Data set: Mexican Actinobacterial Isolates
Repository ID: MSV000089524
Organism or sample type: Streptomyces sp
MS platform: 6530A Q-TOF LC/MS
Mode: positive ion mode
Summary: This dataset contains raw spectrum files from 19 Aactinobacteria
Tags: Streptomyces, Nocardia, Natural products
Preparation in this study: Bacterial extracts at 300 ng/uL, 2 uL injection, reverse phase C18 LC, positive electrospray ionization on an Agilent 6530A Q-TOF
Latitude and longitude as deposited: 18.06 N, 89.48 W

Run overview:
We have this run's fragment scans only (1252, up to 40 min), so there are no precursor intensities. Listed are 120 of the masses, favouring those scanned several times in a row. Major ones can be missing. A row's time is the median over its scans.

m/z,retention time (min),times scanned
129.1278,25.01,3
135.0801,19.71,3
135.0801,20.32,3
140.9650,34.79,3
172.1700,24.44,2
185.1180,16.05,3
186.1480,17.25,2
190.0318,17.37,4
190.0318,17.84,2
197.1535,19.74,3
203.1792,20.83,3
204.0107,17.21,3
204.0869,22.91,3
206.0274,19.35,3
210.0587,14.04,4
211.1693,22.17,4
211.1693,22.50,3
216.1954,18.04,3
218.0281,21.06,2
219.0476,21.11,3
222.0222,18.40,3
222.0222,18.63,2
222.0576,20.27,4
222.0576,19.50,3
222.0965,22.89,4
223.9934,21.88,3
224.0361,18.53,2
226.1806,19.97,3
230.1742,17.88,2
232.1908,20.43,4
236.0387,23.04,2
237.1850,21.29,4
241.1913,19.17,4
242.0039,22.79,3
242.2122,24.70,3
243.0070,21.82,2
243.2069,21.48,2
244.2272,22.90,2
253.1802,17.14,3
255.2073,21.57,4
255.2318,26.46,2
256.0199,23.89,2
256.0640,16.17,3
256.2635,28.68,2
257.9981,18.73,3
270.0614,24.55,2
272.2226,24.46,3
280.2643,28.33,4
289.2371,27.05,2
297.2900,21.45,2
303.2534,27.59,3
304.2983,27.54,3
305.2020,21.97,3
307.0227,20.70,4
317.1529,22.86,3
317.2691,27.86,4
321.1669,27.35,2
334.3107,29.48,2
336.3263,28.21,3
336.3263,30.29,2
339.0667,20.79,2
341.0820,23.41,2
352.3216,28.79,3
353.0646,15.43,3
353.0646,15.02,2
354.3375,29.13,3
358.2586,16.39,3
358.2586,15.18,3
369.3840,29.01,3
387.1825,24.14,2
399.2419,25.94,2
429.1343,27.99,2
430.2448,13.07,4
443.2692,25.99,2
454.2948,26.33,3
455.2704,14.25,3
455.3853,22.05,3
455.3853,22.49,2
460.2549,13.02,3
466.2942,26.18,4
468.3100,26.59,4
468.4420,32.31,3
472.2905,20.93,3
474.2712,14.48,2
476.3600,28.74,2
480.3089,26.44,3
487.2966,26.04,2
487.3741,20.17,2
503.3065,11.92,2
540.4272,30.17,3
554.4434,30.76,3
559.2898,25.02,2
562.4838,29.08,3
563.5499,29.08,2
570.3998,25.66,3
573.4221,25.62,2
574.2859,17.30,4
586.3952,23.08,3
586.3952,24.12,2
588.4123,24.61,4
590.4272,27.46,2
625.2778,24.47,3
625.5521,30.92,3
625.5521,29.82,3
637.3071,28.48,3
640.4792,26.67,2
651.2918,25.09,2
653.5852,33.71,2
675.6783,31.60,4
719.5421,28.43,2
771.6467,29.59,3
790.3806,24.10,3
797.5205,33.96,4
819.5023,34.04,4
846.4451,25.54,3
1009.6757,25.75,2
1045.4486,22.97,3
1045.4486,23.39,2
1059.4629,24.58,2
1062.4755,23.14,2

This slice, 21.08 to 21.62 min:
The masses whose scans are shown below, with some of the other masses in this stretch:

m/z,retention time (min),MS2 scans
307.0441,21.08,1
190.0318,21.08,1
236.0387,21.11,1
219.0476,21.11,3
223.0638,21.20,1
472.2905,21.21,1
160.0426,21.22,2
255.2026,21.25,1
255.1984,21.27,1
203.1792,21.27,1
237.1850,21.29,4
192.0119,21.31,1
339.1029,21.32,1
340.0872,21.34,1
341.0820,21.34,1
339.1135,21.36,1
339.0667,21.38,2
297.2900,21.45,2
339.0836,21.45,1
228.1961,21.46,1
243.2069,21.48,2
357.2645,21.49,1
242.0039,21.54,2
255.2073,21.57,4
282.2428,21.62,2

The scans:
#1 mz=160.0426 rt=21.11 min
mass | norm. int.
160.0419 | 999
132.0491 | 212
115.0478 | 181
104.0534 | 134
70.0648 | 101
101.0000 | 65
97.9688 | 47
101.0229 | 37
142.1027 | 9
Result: Tentative composition C6H10NO2S+. (p = 0.73).
Ranked candidates for C6H9NO2S [M+H]+: 3-ethyl-4,5-dihydro-1,3-thiazol-3-ium-2-carboxylate, CC[N+]1=C(C(=O)[O-])SCC1, p=0.11 | not listed, p=0.89
Fragment ions: m/z 70.0648 C4H8N+ loss of C2H2O2S | m/z 97.9688 C3NOS+ | m/z 104.0534 C4H10NS+ loss of C2O2 | m/z 132.0491 C5H10NOS+ loss of CO | m/z 160.0419 precursor

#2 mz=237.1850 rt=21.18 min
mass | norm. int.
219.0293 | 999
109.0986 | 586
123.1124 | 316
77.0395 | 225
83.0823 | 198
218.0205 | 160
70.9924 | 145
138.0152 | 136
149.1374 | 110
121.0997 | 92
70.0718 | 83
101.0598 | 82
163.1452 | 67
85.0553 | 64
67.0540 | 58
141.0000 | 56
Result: The ion is C15H25O2+. This scan alone may not settle the call. Some main peaks are unassigned, so the spectrum may be mixed.

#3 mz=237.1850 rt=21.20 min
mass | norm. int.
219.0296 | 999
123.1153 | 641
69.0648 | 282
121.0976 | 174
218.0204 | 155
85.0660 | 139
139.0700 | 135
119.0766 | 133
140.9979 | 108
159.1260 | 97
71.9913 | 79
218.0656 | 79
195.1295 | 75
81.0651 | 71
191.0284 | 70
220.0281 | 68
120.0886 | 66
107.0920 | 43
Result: The ion is C15H25O2+. This scan alone may not settle the call. Some main peaks are unassigned, so the spectrum may be mixed.

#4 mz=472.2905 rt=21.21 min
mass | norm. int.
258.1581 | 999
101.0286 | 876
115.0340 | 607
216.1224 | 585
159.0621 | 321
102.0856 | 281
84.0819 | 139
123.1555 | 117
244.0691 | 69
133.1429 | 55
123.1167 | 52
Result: Fragments with one fitting formula: 133.1429 C5H17N4+, 84.0819 C5H10N+.

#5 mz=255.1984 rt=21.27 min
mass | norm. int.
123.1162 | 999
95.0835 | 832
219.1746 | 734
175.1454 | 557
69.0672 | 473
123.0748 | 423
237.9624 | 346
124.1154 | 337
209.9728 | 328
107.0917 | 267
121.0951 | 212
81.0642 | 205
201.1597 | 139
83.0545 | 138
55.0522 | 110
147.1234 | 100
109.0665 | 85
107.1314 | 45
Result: Mass differences fit 2 H2O to 219.1746. Fragments with one fitting formula: 121.0951 C4H13N2O2+, 109.0665 C7H9O+. Candidate ion formulas, none certain: C15H27O3+ 0.10.

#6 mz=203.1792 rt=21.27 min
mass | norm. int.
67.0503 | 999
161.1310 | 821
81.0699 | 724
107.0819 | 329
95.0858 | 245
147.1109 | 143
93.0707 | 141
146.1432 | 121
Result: The ion is C15H23+. (p = 0.99).
Fragment ions: m/z 81.0699 C6H9+ | m/z 93.0707 C7H9+ | m/z 95.0858 C7H11+ | m/z 161.1310 C12H17+ loss of C3H6

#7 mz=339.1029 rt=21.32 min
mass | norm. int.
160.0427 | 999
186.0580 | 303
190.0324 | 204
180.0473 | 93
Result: Candidate ion formulas, none certain: C15H19N2O5S+ 0.17; C12H23N2O5S2+ 0.09.

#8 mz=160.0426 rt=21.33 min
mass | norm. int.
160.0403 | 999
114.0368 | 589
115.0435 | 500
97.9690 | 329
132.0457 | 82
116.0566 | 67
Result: Tentative composition C6H10NO2S+. (p = 0.76).
Fragment ions: m/z 97.9690 C3NOS+ | m/z 114.0368 C5H8NS+ loss of CH2O2 | m/z 132.0457 C5H10NOS+ loss of CO

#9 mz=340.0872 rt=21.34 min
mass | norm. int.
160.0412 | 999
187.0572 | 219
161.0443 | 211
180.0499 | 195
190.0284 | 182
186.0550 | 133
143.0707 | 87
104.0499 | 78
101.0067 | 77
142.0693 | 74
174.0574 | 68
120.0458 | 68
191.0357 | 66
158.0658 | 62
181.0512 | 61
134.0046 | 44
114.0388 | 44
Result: Candidate ion formulas, none certain: C15H18NO6S+ 0.22.

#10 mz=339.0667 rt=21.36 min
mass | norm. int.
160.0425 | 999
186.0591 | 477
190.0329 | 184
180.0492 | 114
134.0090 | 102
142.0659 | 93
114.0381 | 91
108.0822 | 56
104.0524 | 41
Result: Fragments with one fitting formula: 108.0822 C7H10N+. Candidate ion formulas, none certain: C14H15N2O6S+ 0.13.

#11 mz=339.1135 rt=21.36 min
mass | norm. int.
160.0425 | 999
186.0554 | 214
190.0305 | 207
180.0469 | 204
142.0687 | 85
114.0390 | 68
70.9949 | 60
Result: Candidate ion formulas, none certain: C14H19N4O4S+ 0.16.

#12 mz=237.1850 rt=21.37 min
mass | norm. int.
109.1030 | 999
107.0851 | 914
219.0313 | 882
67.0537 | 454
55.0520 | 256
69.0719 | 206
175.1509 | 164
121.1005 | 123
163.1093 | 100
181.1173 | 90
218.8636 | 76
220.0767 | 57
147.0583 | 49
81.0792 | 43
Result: Ion C15H25O2+, likely [M+H]+ of C15H24O2; structure open. Some main peaks are unassigned, so the spectrum may be mixed.

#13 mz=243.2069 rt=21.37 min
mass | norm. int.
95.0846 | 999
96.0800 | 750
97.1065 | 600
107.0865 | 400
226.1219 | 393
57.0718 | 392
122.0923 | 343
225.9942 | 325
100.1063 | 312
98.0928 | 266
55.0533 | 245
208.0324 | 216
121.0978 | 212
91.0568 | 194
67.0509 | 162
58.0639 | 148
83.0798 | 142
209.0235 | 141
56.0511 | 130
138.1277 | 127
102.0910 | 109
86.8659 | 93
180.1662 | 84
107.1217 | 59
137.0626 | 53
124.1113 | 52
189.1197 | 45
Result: Tentative composition C13H27N2O2+. Some main peaks are unassigned, so the spectrum may be mixed.

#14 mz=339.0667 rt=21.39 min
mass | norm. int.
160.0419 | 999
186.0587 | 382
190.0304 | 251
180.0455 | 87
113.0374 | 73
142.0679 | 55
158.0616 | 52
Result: Candidate ion formulas, none certain: C14H15N2O6S+ 0.13.

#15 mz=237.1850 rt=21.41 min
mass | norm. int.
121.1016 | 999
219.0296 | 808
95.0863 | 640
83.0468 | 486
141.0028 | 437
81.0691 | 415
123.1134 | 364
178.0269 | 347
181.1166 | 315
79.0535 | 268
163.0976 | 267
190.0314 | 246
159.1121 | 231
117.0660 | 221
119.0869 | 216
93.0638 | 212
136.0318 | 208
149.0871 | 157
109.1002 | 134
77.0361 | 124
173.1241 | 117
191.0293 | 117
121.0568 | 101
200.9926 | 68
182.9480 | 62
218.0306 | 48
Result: Ion C15H25O2+, likely [M+H]+ of C15H24O2; structure open. Some main peaks are unassigned, so the spectrum may be mixed.

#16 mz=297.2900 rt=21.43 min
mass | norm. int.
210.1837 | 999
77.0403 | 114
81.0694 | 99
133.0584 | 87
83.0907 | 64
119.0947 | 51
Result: Tentative composition C18H37N2O+. (p = 0.52).
Fragment ions: m/z 77.0403 C6H5+ | m/z 81.0694 C6H9+ | m/z 210.1837 C13H24NO+ loss of C5H13N

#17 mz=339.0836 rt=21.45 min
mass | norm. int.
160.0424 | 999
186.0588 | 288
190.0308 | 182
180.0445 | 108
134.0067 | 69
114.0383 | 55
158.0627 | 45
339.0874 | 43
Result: Tentatively Pyochelin Methyl Ester, COC(=O)C1CSC(C2CSC(c3ccccc3O)=N2)N1C (C15H18N2O3S2, [M+H]+). This scan alone may not settle the call. (p = 0.56).
Ranked candidates for C15H18N2O3S2 [M+H]+: Pyochelin Methyl Ester, COC(=O)C1CSC(C2CSC(c3ccccc3O)=N2)N1C, p=0.56 | Thiazostatin B, CN1C(C2CSC(c3ccccc3O)=N2)SCC1(C)C(=O)O, p=0.08 | not listed, p=0.36
Fragment ions: m/z 114.0383 C5H8NS+ | m/z 134.0067 C7H4NS+ | m/z 158.0627 C7H12NOS+ | m/z 160.0424 C6H10NO2S+ | m/z 186.0588 C8H12NO2S+ | m/z 190.0308 C10H8NOS+

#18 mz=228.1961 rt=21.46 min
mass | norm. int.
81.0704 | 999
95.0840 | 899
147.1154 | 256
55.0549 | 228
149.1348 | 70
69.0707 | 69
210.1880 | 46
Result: The ion is C13H26NO2+. (p = 1.00).
Fragment ions: m/z 55.0549 C4H7+ | m/z 69.0707 C5H9+ | m/z 81.0704 C6H9+ | m/z 95.0840 C7H11+ | m/z 147.1154 C11H15+

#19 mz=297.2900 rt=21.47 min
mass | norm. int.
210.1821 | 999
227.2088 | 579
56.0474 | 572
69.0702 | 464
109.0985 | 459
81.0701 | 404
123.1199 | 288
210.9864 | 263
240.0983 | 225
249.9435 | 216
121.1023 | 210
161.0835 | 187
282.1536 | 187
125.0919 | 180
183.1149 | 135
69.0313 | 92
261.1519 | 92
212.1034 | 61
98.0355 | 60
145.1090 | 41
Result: Fragments with one fitting formula: 69.0702 C5H9+.

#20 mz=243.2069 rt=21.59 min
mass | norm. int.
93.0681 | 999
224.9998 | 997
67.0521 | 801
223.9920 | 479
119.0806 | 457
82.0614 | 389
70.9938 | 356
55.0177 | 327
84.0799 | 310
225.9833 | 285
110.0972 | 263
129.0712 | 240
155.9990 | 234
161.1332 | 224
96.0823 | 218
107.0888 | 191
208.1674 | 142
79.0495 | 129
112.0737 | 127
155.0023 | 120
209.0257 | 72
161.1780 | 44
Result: Mass differences fit H2O + NH3 to 208.1674. Fragments with one fitting formula: 110.0972 C7H12N+, 96.0823 C6H10N+, 84.0799 C5H10N+, 55.0177 C3H3O+. Commonly read as 84.0799 (lysine or pipecolate immonium), though other structures fit.

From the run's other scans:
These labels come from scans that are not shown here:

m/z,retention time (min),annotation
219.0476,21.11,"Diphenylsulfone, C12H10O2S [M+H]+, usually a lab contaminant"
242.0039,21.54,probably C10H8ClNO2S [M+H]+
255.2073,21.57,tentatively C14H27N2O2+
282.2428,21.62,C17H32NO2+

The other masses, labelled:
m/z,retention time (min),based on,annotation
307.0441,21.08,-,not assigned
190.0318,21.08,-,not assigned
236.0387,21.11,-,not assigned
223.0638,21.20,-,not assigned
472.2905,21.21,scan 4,not assigned
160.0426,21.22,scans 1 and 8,tentatively C6H10NO2S+
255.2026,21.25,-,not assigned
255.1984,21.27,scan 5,not assigned
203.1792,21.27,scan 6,C15H23+
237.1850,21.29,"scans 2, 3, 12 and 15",probably C15H24O2 [M+H]+ (the spectrum may be mixed)
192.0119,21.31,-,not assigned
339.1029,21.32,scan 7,not assigned
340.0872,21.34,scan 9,not assigned
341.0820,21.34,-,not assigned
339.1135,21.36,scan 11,not assigned
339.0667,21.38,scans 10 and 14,not assigned
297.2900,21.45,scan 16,tentatively C18H37N2O+
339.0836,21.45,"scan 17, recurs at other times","tentatively Pyochelin Methyl Ester, C15H18N2O3S2 [M+H]+ (perhaps background, or a peak's tail)"
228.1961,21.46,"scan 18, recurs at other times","C13H26NO2+ (perhaps background, or a peak's tail)"
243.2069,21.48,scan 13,tentatively C13H27N2O2+ (the spectrum may be mixed)
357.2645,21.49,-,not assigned